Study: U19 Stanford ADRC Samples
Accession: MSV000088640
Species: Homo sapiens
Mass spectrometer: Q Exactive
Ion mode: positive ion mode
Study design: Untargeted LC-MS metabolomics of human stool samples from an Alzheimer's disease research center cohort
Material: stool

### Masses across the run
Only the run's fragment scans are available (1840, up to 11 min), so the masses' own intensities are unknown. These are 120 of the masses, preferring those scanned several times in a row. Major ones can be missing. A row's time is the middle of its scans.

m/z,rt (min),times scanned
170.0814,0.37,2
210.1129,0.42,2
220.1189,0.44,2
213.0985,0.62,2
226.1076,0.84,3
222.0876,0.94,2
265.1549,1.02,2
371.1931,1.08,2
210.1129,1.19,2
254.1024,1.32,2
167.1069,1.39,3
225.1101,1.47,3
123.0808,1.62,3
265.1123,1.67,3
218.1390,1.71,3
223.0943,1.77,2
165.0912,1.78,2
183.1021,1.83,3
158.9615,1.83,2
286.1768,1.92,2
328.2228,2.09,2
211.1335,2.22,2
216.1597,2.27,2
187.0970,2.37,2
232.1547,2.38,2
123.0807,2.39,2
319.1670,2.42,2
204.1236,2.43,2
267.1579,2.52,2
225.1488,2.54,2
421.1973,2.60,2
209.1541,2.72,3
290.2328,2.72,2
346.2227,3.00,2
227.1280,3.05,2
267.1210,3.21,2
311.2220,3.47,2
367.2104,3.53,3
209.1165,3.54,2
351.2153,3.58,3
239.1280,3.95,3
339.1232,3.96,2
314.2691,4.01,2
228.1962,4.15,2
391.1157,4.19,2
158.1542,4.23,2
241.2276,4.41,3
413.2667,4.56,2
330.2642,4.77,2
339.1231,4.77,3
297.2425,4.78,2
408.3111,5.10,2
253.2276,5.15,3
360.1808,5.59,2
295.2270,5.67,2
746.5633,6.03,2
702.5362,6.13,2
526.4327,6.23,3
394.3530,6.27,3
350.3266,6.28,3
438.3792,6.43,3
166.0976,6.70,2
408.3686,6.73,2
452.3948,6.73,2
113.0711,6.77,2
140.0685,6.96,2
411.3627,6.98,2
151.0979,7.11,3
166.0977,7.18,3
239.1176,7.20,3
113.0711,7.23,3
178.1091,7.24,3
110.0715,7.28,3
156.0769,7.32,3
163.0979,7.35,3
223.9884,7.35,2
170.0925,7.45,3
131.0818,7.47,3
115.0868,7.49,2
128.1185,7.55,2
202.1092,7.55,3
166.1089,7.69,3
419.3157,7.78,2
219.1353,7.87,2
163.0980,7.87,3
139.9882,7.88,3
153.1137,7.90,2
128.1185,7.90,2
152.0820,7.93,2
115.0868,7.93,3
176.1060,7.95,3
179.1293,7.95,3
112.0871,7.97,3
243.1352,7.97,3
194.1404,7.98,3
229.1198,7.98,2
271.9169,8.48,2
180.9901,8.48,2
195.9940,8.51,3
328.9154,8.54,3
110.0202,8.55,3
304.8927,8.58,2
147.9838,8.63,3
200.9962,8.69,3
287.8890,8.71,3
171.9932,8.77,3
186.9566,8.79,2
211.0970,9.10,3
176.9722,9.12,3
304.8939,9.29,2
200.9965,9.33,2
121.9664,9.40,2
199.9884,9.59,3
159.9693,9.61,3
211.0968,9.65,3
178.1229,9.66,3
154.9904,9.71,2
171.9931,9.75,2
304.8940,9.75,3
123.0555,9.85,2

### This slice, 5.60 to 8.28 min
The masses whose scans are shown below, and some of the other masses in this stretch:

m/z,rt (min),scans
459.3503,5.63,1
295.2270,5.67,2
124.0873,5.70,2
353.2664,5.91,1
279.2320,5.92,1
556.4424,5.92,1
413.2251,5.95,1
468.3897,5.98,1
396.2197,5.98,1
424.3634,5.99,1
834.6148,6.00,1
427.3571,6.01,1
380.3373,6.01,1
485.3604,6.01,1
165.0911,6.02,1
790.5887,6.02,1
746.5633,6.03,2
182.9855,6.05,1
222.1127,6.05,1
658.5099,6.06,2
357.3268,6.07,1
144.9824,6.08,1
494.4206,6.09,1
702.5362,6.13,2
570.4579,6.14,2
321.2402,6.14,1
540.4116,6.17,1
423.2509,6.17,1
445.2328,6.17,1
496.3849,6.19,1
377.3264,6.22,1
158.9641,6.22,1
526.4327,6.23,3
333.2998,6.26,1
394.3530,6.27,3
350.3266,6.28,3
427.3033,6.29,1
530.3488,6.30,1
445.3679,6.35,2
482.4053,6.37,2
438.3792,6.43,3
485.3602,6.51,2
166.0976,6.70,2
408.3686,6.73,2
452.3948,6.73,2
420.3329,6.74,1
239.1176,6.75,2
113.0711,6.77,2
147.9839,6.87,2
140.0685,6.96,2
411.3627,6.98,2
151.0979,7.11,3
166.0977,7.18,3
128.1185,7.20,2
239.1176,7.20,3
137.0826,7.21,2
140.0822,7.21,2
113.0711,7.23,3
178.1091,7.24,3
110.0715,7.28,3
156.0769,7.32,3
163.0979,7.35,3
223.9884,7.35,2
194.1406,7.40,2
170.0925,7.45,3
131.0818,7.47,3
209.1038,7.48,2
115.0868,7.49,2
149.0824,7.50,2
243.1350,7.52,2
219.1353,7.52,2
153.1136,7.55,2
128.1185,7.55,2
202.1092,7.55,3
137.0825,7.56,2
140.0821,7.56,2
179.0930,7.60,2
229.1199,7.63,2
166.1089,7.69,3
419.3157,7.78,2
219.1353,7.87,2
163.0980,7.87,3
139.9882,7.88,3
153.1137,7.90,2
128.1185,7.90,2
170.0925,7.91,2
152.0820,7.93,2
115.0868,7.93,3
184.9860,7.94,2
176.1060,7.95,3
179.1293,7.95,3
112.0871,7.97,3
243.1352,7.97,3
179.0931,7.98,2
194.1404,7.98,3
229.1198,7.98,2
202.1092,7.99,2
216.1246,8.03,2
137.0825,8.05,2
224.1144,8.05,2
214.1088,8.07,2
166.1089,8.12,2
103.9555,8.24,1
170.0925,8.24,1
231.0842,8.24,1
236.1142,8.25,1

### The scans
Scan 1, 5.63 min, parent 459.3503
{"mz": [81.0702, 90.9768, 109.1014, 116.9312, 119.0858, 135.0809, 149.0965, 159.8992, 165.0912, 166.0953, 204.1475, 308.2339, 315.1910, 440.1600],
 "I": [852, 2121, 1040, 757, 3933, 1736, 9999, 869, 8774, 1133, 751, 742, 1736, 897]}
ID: Fragments with one fitting formula: 149.0965 C10H13O+, 135.0809 C9H11O+, 119.0858 C9H11+, 109.1014 C8H13+, 81.0702 C6H9+. Formula candidates: C26H51O4S+, score 0.12. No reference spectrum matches.

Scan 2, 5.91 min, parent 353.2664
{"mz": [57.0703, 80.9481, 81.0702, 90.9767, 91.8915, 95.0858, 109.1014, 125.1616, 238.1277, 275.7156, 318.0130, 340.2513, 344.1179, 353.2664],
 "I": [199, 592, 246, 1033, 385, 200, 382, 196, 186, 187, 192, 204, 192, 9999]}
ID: Fragments with one fitting formula: 109.1014 C8H13+, 95.0858 C7H11+, 81.0702 C6H9+, 57.0703 C4H9+. No formula scored well. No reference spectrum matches.

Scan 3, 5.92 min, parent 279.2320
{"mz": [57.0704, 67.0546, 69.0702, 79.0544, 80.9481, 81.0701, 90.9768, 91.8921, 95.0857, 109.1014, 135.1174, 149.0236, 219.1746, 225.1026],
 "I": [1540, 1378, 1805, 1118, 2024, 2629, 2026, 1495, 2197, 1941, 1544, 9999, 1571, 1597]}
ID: The ion is C18H31O2+.
Annotated peaks: 57.0704 = C4H9+ | 67.0546 = C5H7+ | 69.0702 = C5H9+ | 79.0544 = C6H7+ | 81.0701 = C6H9+ | 95.0857 = C7H11+ | 109.1014 = C8H13+ | 135.1174 = C10H15+ | 219.1746 = C15H23O+ loss of C3H8O

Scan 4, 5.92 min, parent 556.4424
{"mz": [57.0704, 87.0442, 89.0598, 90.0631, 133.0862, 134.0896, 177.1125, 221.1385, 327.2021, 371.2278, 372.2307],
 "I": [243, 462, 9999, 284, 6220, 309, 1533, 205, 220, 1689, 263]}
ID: [M+NH4]+ of C28H58O9; probably Octaethylene glycol monododecyl ether, CCCCCCCCCCCCOCCOCCOCCOCCOCCOCCOCCOCCO or a near isomer. Class: Organooxygen compounds.
Annotated peaks: 87.0442 = C4H7O2+ | 89.0598 = C4H9O2+ | 133.0862 = C6H13O3+ | 177.1125 = C8H17O4+ | 371.2278 = C16H35O9+

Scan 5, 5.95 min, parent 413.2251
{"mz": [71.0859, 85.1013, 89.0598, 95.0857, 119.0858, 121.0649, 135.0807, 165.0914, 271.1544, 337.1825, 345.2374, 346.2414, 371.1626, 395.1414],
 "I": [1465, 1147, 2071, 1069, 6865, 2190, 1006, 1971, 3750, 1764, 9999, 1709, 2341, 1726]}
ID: Fragments with one fitting formula: 165.0914 C10H13O2+, 135.0807 C9H11O+, 121.0649 C8H9O+, 119.0858 C9H11+, 95.0857 C7H11+, 89.0598 C4H9O2+, 85.1013 C6H13+, 71.0859 C5H11+. Often a marker: 89.0598 (polyethylene glycol unit); isomers are possible. No formula scored well. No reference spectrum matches.

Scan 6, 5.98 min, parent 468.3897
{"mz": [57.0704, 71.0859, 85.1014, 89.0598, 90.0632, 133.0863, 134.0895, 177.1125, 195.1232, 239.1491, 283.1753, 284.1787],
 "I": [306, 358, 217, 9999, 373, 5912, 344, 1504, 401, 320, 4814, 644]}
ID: Ion C24H54NO7+, likely [M+NH4]+ of C24H50O7; structure open. Class: Organooxygen compounds.
Structure candidates for C24H50O7 [M+NH4]+, most likely first: 0.38 Hexaethylene glycol monododecyl ether, CCCCCCCCCCCCOCCOCCOCCOCCOCCOCCO | 0.05 CCCCCCCCCCC(C)OCCOCCOCCOCCOCCOCCO (in silico) | 0.57 other
Annotated peaks: 195.1232 = C8H19O5+ | 283.1753 = C12H27O7+

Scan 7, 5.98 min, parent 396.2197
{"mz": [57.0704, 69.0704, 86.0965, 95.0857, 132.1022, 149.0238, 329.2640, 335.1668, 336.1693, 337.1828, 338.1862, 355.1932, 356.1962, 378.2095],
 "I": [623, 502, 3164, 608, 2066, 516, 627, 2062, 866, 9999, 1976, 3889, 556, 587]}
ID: Fragments with one fitting formula: 132.1022 C6H14NO2+, 95.0857 C7H11+, 86.0965 C5H12N+, 69.0704 C5H9+, 57.0704 C4H9+. Often a marker: 86.0965 (leucine or isoleucine immonium); isomers are possible. No formula scored well. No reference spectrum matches.

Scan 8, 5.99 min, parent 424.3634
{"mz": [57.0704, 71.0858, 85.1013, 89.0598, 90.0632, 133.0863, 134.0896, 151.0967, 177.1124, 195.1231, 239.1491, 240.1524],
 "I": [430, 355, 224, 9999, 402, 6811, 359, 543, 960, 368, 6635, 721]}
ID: [M+NH4]+ of C22H46O6; probably Laureth-5, CCCCCCCCCCCCOCCOCCOCCOCCOCCO or a near isomer. Class: Organooxygen compounds.
Structure candidates for C22H46O6 [M+NH4]+, most likely first: 0.49 Laureth-5, CCCCCCCCCCCCOCCOCCOCCOCCOCCO | 0.17 CCCCCCCCCCC(C)OCCOCCOCCOCCOCCO | 0.09 CCCCCCCCCC(CC)OCCOCCOCCOCCOCCO | 0.04 CCCCCCCC(CCCC)OCCOCCOCCOCCOCCO | 0.21 other
Annotated peaks: 57.0704 = C4H9+ | 151.0967 = C6H15O4+ | 239.1491 = C10H23O6+

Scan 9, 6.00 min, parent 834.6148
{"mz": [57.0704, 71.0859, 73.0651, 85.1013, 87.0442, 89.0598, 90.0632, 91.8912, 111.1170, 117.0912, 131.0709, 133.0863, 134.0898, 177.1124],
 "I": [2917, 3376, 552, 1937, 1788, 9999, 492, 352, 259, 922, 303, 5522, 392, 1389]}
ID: Ion C41H88NO15+, likely [M+NH4]+ of C41H84O15; structure open. Class: Organooxygen compounds.
Structure candidates for C41H84O15 [M+NH4]+, most likely first: 0.28 CCCCCCCCCCCCCOCCOCCOCCOCCOCCOCCOCCOCCOCCOCCOCCOCCOCCOCCO | 0.06 CC(C)CCCCCCCCCCOCCOCCOCCOCCOCCOCCOCCOCCOCCOCCOCCOCCOCCOCCO | 0.66 other
Annotated peaks: 57.0704 = C4H9+ | 71.0859 = C5H11+ | 73.0651 = C4H9O+ | 85.1013 = C6H13+ | 87.0442 = C4H7O2+ | 89.0598 = C4H9O2+ | 117.0912 = C6H13O2+ | 133.0863 = C6H13O3+ | 177.1124 = C8H17O4+

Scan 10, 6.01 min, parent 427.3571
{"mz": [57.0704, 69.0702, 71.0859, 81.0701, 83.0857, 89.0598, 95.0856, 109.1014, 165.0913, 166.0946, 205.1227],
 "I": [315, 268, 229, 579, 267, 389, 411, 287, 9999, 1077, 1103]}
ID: Ion C29H47O2+, likely [M+H]+ of C29H46O2; structure open. Class: Prenol lipids.
Structure candidates for C29H46O2 [M+H]+, most likely first: 0.46 CC(C)=CCCC(C)=CCCC(C)CCCC1(C)CCc2c(C)c(O)c(C)c(C)c2O1 | 0.06 CC(C)=CCCC(C)=CCCC(C)=CCCC(C)CCc1c(C)c(O)c(C)c(C)c1O | 0.48 other
Annotated peaks: 81.0701 = C6H9+ | 95.0856 = C7H11+ | 165.0913 = C10H13O2+ | 205.1227 = C13H17O2+

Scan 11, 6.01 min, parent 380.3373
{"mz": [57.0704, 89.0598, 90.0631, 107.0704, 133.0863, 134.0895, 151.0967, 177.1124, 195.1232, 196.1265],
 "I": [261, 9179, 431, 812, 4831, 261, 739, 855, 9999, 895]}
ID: [M+NH4]+ of C20H42O5; a weak lead is 3,6,9,12-Tetraoxatetracosan-1-ol, CCCCCCCCCCCCOCCOCCOCCOCCO or something close to it. Class: Organooxygen compounds.
Annotated peaks: 107.0704 = C4H11O3+ | 151.0967 = C6H15O4+ | 195.1232 = C8H19O5+

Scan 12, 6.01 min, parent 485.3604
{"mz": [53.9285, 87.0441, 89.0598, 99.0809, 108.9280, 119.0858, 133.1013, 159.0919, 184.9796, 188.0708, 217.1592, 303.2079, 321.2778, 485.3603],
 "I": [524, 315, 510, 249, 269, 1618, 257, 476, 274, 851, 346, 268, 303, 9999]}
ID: Ion C29H50NaO4+, likely [M+Na]+ of C29H50O4; structure open. Class: Prenol lipids. This ion alone may not settle the call.
Annotated peaks: 87.0441 = C4H7O2+ | 99.0809 = C6H11O+ | 119.0858 = C9H11+ | 133.1013 = C10H13+ | 217.1592 = C15H21O+ | 321.2778 = C19H38NaO2+ | 485.3603 = C29H50NaO4+ precursor

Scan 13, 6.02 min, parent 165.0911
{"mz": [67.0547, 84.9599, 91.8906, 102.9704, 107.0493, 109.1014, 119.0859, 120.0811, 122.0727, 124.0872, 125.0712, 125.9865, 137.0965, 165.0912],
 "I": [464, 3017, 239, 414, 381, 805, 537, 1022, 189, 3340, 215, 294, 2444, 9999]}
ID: Mass differences fit CO to 137.0965, CH2O2 to 119.0859. Fragments with one fitting formula: 137.0965 C9H13O+, 125.0712 C6H9N2O+, 124.0872 C6H10N3+, 120.0811 C8H10N+, 119.0859 C9H11+, 109.1014 C8H13+, 107.0493 C7H7O+, 67.0547 C5H7+. Often a marker: 120.0811 (phenylalanine immonium); isomers are possible. No formula scored well. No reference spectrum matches.

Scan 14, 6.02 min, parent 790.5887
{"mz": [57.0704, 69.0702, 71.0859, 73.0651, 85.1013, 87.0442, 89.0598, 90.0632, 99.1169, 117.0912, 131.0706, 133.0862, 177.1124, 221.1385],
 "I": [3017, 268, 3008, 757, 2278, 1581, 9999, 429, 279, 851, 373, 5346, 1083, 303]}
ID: Ion C39H84NO14+, likely [M+NH4]+ of C39H80O14; structure open. Class: Organooxygen compounds.
Structure candidates for C39H80O14 [M+NH4]+, most likely first: 0.26 CCCCCCCCCCCCCOCCOCCOCCOCCOCCOCCOCCOCCOCCOCCOCCOCCOCCO | 0.05 CC(C)CCCCCCCCCCOCCOCCOCCOCCOCCOCCOCCOCCOCCOCCOCCOCCOCCO | 0.69 other
Annotated peaks: 57.0704 = C4H9+ | 71.0859 = C5H11+ | 73.0651 = C4H9O+ | 85.1013 = C6H13+ | 87.0442 = C4H7O2+ | 89.0598 = C4H9O2+ | 117.0912 = C6H13O2+ | 133.0862 = C6H13O3+ | 177.1124 = C8H17O4+

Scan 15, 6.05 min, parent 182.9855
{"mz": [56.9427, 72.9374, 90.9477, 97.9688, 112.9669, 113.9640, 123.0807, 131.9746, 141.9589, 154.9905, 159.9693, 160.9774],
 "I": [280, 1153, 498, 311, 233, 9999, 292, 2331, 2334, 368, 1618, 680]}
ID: Likely inorganic or metal-containing ion.

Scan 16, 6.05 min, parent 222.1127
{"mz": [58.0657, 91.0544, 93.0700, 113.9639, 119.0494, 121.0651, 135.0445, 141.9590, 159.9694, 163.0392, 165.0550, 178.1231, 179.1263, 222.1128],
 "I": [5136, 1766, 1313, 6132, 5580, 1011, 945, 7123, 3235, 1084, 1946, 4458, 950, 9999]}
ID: Tentative composition C12H16NO3+.
Annotated peaks: 58.0657 = C3H8N+ | 91.0544 = C7H7+ | 93.0700 = C7H9+ | 119.0494 = C8H7O+ | 121.0651 = C8H9O+ | 135.0445 = C8H7O2+ loss of C4H9NO | 163.0392 = C9H7O3+ loss of C3H9N | 165.0550 = C9H9O3+ loss of C3H7N | 178.1231 = C11H16NO+ loss of CO2 | 222.1128 = C12H16NO3+ precursor

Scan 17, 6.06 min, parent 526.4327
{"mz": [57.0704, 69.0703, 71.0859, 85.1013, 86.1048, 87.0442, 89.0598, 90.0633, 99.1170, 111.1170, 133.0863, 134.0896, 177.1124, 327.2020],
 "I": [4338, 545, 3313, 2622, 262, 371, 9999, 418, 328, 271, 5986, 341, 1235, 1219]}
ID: [M+NH4]+ of C27H56O8; a weak lead is CCCCCCCCCCCCCOCCOCCOCCOCCOCCOCCOCCO or something close to it. Class: Organooxygen compounds.
Annotated peaks: 57.0704 = C4H9+ | 69.0703 = C5H9+ | 71.0859 = C5H11+ | 85.1013 = C6H13+ | 327.2020 = C14H31O8+

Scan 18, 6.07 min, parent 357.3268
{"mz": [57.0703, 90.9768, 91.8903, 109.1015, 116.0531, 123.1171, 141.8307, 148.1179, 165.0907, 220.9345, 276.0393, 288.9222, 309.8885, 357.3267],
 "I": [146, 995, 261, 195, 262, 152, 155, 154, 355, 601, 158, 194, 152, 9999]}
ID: Fragments with one fitting formula: 123.1171 C9H15+, 109.1015 C8H13+, 57.0703 C4H9+. No formula scored well. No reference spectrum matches.

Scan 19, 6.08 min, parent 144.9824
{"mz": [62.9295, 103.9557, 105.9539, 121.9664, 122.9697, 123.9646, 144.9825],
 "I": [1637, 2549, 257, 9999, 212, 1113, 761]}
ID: Likely inorganic or metal-containing ion.

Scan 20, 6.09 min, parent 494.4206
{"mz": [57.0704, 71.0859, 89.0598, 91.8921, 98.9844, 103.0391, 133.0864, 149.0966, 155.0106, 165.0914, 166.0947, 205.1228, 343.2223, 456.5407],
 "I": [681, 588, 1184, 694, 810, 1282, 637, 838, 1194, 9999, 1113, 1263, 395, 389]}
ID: Ion C30H56NO4+, likely [M+NH4]+ of C30H52O4; structure open. Class: Prenol lipids. A better scan would help confirm this.
Annotated peaks: 57.0704 = C4H9+ | 71.0859 = C5H11+ | 103.0391 = C4H7O3+ | 149.0966 = C10H13O+ | 165.0914 = C10H13O2+ | 205.1228 = C13H17O2+

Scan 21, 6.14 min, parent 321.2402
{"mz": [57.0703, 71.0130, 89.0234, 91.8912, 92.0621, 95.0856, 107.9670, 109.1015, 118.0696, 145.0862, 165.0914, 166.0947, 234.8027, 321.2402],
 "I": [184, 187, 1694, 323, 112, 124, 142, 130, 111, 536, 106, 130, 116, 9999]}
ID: Tentative composition C18H34NaO3+. A better scan would help confirm this.
Annotated peaks: 57.0703 = C4H9+ | 71.0130 = C3H3O2+ | 89.0234 = C3H5O3+ | 95.0856 = C7H11+ | 109.1015 = C8H13+ | 145.0862 = C7H13O3+ | 321.2402 = C18H34NaO3+ precursor

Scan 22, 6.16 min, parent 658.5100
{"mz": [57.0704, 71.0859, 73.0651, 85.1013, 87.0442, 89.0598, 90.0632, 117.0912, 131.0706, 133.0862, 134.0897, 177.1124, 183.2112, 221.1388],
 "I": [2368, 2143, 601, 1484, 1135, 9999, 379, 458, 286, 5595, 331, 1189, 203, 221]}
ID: [M+NH4]+ of C33H68O11; a weak lead is C13-Alcohol-10-ethoxylate, CCCCCCCCCCCCCOCCOCCOCCOCCOCCOCCOCCOCCOCCOCCO or something close to it. Class: Organooxygen compounds.
Structure candidates for C33H68O11 [M+NH4]+, most likely first: 0.38 C13-Alcohol-10-ethoxylate, CCCCCCCCCCCCCOCCOCCOCCOCCOCCOCCOCCOCCOCCOCCO | 0.04 CC(C)CCCCCCCCCCOCCOCCOCCOCCOCCOCCOCCOCCOCCOCCO | 0.58 other
Annotated peaks: 57.0704 = C4H9+ | 71.0859 = C5H11+ | 73.0651 = C4H9O+ | 85.1013 = C6H13+ | 87.0442 = C4H7O2+ | 89.0598 = C4H9O2+ | 117.0912 = C6H13O2+ | 133.0862 = C6H13O3+ | 177.1124 = C8H17O4+

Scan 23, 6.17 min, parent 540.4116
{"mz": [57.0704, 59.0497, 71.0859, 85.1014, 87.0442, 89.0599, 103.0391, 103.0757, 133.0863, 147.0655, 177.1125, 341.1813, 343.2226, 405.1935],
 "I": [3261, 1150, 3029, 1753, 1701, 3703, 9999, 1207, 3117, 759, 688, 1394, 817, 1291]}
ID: [M+NH4]+ of C27H54O9; a weak lead is CCCCCCCCCCCCCOCCOCCOCCOCCOCCOCCOCC(=O)O or something close to it. Class: Carboxylic acids and derivatives.
Annotated peaks: 57.0704 = C4H9+ | 59.0497 = C3H7O+ | 71.0859 = C5H11+ | 85.1014 = C6H13+ | 87.0442 = C4H7O2+ | 89.0599 = C4H9O2+ | 103.0391 = C4H7O3+ | 103.0757 = C5H11O2+ | 133.0863 = C6H13O3+ | 147.0655 = C6H11O4+ | 177.1125 = C8H17O4+ | 341.1813 = C14H29O9+

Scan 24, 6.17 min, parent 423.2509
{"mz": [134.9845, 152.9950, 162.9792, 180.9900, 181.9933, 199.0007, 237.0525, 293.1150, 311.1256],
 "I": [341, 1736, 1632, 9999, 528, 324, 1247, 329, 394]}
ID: [M+H]+ of C20H39O7P; best candidate, uncertain: dibutyl 2-dibutoxyphosphorylbutanedioate, CCCCOC(=O)CC(C(=O)OCCCC)P(=O)(OCCCC)OCCCC. Class: Organic phosphonic acids and derivatives.
Structure candidates for C20H39O7P [M+H]+, most likely first: 0.63 dibutyl 2-dibutoxyphosphorylbutanedioate, CCCCOC(=O)CC(C(=O)OCCCC)P(=O)(OCCCC)OCCCC | 0.37 other
Annotated peaks: 152.9950 = C3H6O5P+ | 162.9792 = C4H4O5P+ | 180.9900 = C4H6O6P+ | 237.0525 = C8H14O6P+

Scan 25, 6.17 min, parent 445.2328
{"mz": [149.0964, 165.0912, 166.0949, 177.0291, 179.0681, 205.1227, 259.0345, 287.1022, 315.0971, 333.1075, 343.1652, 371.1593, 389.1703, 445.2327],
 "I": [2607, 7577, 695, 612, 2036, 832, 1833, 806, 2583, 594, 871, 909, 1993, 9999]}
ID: Comes out with scan 24, and the two masses fit one molecule, C20H39O7P, as [M+H]+ there and [M+Na]+ here. [M+Na]+ of C20H39O7P; a weak lead is dibutyl 2-dibutoxyphosphorylbutanedioate, CCCCOC(=O)CC(C(=O)OCCCC)P(=O)(OCCCC)OCCCC or something close to it.
Structure candidates for C20H39O7P [M+Na]+, most likely first: 0.35 dibutyl 2-dibutoxyphosphorylbutanedioate, CCCCOC(=O)CC(C(=O)OCCCC)P(=O)(OCCCC)OCCCC | 0.04 CC(C)COC(=O)CC(C(=O)OCC(C)C)P(=O)(OCC(C)C)OCC(C)C (in silico) | 0.61 other
Annotated peaks: 149.0964 = C10H13O+ | 165.0912 = C10H13O2+ | 177.0291 = C4H11NaO4P+ | 179.0681 = C8H12NaO3+ | 205.1227 = C13H17O2+ | 259.0345 = C8H13NaO6P+ | 287.1022 = C11H21NaO5P+ | 315.0971 = C12H21NaO6P+ | 333.1075 = C12H23NaO7P+ | 343.1652 = C15H29NaO5P+ | 371.1593 = C16H29NaO6P+ loss of C4H10O | 389.1703 = C16H31NaO7P+ loss of C4H8 | 445.2327 = C20H39NaO7P+ precursor

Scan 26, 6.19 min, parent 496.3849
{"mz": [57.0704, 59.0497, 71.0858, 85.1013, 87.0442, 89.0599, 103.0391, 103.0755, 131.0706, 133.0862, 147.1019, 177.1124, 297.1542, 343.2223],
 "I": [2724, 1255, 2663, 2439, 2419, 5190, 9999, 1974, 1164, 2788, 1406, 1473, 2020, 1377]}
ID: [M+NH4]+ of C25H50O8; a weak lead is CCCCCCCCCCCCCOCCOCCOCCOCCOCCOCC(=O)O or something close to it. Class: Carboxylic acids and derivatives.
Annotated peaks: 57.0704 = C4H9+ | 59.0497 = C3H7O+ | 71.0858 = C5H11+ | 85.1013 = C6H13+ | 87.0442 = C4H7O2+ | 89.0599 = C4H9O2+ | 103.0391 = C4H7O3+ | 103.0755 = C5H11O2+ | 131.0706 = C6H11O3+ | 133.0862 = C6H13O3+ | 147.1019 = C7H15O3+ | 177.1124 = C8H17O4+ | 297.1542 = C12H25O8+

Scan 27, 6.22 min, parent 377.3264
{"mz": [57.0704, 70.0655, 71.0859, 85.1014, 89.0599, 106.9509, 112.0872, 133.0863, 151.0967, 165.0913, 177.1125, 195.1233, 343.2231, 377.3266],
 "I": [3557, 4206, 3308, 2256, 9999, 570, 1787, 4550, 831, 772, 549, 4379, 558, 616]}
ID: Fragments with one fitting formula: 151.0967 C6H15O4+, 133.0863 C6H13O3+, 112.0872 C5H10N3+, 89.0599 C4H9O2+, 85.1014 C6H13+, 71.0859 C5H11+, 70.0655 C4H8N+, 57.0704 C4H9+. Often a marker: 133.0863 (polyethylene glycol unit), 89.0599 (polyethylene glycol unit), 70.0655 (proline immonium); isomers are possible. No formula scored well. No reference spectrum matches.

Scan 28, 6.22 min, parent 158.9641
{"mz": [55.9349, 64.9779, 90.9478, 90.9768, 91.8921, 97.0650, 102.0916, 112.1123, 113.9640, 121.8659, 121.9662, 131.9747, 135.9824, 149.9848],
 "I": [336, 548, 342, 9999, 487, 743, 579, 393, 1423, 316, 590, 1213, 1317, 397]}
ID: Likely salt cluster ion.

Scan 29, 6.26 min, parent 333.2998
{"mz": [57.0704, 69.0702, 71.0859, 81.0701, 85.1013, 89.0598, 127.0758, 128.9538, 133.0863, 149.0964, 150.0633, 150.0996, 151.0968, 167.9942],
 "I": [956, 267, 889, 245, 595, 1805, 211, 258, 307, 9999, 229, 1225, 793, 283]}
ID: Ion C19H41O4+, likely [M+H]+ of C19H40O4; structure open.

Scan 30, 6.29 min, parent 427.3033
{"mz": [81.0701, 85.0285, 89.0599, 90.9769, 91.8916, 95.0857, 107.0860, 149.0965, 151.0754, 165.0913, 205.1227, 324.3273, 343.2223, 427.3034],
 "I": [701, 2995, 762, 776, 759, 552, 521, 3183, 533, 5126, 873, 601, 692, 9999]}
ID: Fragments with one fitting formula: 165.0913 C10H13O2+, 149.0965 C10H13O+, 107.0860 C8H11+, 95.0857 C7H11+, 89.0599 C4H9O2+, 85.0285 C4H5O2+, 81.0701 C6H9+. No formula scored well. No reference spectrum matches.

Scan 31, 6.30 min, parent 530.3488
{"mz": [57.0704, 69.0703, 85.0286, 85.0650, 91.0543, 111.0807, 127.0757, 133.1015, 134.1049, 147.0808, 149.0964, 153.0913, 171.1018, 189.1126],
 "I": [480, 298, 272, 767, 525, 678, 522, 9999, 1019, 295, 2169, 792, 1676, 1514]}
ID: Ion C31H48NO6+, likely [M+NH4]+ of C31H44O6; structure open. Class: Benzene and substituted derivatives.
Annotated peaks: 57.0704 = C4H9+ | 85.0650 = C5H9O+ | 91.0543 = C7H7+ | 111.0807 = C7H11O+ | 127.0757 = C7H11O2+ | 133.1015 = C10H13+ | 149.0964 = C10H13O+ | 153.0913 = C9H13O2+ | 171.1018 = C9H15O3+ | 189.1126 = C9H17O4+

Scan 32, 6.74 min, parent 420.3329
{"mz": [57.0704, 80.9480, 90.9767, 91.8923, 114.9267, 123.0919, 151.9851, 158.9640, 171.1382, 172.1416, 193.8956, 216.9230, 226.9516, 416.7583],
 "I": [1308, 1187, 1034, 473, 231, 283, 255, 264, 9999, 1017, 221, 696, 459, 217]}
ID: Fragments with one fitting formula: 171.1382 C10H19O2+, 57.0704 C4H9+. Formula candidates: C22H46NO6+, score 0.35. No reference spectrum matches.

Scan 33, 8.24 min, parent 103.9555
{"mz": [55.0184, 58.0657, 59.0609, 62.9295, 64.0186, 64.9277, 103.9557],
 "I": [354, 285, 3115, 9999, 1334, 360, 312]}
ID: No formula scored well. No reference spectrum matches.

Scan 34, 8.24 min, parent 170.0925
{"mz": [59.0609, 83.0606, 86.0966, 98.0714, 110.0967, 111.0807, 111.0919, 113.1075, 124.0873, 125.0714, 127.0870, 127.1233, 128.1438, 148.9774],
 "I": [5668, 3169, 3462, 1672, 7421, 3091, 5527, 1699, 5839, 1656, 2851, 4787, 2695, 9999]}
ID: The ion is C7H12N3O2+. A better scan would help confirm this.
Annotated peaks: 59.0609 = C2H7N2+ | 83.0606 = C4H7N2+ loss of C3H5NO2 | 86.0966 = C5H12N+ loss of C2N2O2 | 98.0714 = C4H8N3+ loss of C3H4O2 | 111.0919 = C6H11N2+ loss of CHNO2 | 124.0873 = C6H10N3+ loss of CH2O2 | 125.0714 = C6H9N2O+ loss of CH3NO | 127.0870 = C6H11N2O+ loss of HNCO

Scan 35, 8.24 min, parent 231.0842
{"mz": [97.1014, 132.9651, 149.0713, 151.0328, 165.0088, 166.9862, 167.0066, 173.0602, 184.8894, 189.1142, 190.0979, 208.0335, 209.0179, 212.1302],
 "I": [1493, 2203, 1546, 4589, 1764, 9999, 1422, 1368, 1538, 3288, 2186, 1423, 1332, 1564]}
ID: No formula scored well. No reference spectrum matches.

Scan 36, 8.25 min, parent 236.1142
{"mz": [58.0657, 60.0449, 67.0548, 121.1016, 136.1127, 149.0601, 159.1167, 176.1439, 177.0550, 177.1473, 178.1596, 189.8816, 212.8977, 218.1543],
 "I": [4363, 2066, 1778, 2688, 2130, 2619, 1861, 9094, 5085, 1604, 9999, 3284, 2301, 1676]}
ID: Fragments with one fitting formula: 159.1167 C12H15+, 67.0548 C5H7+, 60.0449 C2H6NO+, 58.0657 C3H8N+. No formula scored well. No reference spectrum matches.

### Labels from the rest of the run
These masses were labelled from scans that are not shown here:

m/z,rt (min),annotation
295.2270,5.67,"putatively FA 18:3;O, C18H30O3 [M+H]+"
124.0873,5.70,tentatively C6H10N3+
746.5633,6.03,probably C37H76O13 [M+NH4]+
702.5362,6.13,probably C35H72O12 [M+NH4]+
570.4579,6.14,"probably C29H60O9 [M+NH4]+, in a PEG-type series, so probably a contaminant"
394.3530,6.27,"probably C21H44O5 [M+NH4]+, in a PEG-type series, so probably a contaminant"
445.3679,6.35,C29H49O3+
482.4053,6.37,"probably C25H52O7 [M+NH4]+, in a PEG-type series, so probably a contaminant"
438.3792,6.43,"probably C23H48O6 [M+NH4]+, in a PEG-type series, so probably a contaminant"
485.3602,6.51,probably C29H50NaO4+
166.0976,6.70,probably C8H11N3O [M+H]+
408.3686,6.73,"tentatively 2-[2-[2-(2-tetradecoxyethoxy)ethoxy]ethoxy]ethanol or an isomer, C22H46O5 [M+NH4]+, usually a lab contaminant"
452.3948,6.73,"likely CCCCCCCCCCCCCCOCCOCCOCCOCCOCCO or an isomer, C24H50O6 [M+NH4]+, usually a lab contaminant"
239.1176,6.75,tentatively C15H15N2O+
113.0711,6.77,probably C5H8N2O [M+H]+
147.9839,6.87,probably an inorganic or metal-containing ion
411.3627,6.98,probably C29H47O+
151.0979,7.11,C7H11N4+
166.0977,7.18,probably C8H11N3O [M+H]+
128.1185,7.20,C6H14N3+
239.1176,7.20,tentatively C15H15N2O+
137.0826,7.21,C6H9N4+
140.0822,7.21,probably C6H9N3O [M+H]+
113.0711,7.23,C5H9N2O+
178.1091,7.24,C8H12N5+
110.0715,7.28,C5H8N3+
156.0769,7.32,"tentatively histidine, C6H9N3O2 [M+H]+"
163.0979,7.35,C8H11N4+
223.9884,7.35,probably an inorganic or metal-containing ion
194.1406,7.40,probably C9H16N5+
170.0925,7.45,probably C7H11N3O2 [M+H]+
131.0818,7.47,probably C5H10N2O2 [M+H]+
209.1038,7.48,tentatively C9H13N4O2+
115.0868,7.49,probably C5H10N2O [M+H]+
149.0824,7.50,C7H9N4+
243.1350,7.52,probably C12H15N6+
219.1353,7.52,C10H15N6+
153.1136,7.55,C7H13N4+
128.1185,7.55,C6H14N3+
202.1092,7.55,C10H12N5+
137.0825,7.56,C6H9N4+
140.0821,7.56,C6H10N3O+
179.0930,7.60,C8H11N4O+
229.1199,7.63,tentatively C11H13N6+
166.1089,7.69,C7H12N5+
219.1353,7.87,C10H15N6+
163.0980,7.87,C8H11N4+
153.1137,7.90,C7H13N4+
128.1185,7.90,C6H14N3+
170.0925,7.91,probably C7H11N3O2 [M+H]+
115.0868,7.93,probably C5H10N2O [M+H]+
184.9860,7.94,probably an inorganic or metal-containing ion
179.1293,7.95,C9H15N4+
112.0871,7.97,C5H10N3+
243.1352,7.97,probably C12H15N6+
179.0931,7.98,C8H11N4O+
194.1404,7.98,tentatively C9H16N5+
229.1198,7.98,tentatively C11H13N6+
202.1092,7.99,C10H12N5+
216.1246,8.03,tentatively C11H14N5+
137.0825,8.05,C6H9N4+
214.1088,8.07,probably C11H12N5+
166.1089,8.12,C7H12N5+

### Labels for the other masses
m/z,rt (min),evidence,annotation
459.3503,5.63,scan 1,unknown
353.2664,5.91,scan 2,unknown
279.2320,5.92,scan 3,C18H31O2+
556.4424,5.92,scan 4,"likely Octaethylene glycol monododecyl ether or an isomer, C28H58O9 [M+NH4]+, usually a lab contaminant"
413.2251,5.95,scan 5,unknown
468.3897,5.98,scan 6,"probably C24H50O7 [M+NH4]+, in a PEG-type series, so probably a contaminant"
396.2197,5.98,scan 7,unknown
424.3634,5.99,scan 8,"likely Laureth-5 or an isomer, C22H46O6 [M+NH4]+, usually a lab contaminant"
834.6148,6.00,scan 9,probably C41H84O15 [M+NH4]+
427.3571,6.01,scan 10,probably C29H46O2 [M+H]+
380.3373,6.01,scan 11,"tentatively 3,6,9,12-Tetraoxatetracosan-1-ol or an isomer, C20H42O5 [M+NH4]+, usually a lab contaminant"
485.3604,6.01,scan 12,probably C29H50O4 [M+Na]+
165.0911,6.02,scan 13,unknown
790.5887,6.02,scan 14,probably C39H80O14 [M+NH4]+
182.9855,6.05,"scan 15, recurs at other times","probably an inorganic or metal-containing ion (perhaps background, or a peak's tail)"
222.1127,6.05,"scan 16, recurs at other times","tentatively C12H16NO3+ (perhaps background, or a peak's tail)"
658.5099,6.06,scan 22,"tentatively C13-Alcohol-10-ethoxylate or an isomer, C33H68O11 [M+NH4]+, usually a lab contaminant"
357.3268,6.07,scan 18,unknown
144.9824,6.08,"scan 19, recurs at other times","probably an inorganic or metal-containing ion (perhaps background, or a peak's tail)"
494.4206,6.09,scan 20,probably C30H52O4 [M+NH4]+
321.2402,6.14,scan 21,tentatively C18H34NaO3+
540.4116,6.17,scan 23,"tentatively CCCCCCCCCCCCCOCCOCCOCCOCCOCCOCCOCC(=O)O or an isomer, C27H54O9 [M+NH4]+, usually a lab contaminant"
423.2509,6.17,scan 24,"tentatively dibutyl 2-dibutoxyphosphorylbutanedioate, C20H39O7P [M+H]+, usually a lab contaminant"
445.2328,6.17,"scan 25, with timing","probably [M+Na]+ of the molecule that gives 423.2509 (tentatively dibutyl 2-dibutoxyphosphorylbutanedioate), usually a lab contaminant"
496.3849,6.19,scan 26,"tentatively CCCCCCCCCCCCCOCCOCCOCCOCCOCCOCC(=O)O or an isomer, C25H50O8 [M+NH4]+, usually a lab contaminant"
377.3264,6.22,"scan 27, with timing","probably [M+H]+ of the molecule that gives 394.3530 (C21H44O5), in a PEG-type series, so probably a contaminant"
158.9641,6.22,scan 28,probably a salt cluster ion
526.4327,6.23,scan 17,"tentatively CCCCCCCCCCCCCOCCOCCOCCOCCOCCOCCOCCO or an isomer, C27H56O8 [M+NH4]+, usually a lab contaminant"
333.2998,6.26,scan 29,probably C19H40O4 [M+H]+
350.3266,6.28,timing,probably [M+NH4]+ of the molecule that gives 333.2998 (C19H40O4)
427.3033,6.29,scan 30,unknown
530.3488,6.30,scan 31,probably C31H44O6 [M+NH4]+
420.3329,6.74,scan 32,unknown
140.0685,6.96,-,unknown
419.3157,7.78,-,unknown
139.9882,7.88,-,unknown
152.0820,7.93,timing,probably [M+H-H2O]+ of the molecule that gives 170.0925 (C7H11N3O2)
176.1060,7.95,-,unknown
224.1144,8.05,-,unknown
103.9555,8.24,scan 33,unknown
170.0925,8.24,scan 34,probably C7H12N3O2+
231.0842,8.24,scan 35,unknown
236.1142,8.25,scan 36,unknown

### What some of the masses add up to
- At 6.17 min, 2 masses probably come from one molecule, tentatively dibutyl 2-dibutoxyphosphorylbutanedioate (C20H39O7P), usually a lab contaminant: 423.2509 [M+H]+ and 445.2328 [M+Na]+.
- At 6.26 min, 2 masses probably come from one molecule, C19H40O4: 333.2998 [M+H]+ and 350.3266 [M+NH4]+.
- At 6.27 min, 2 masses probably come from one molecule, C21H44O5, in a PEG-type series, so probably a contaminant: 394.3530 [M+NH4]+ and 377.3264 [M+H]+.
- At 7.91 min, 2 masses probably come from one molecule, C7H11N3O2: 170.0925 [M+H]+ and 152.0820 [M+H-H2O]+.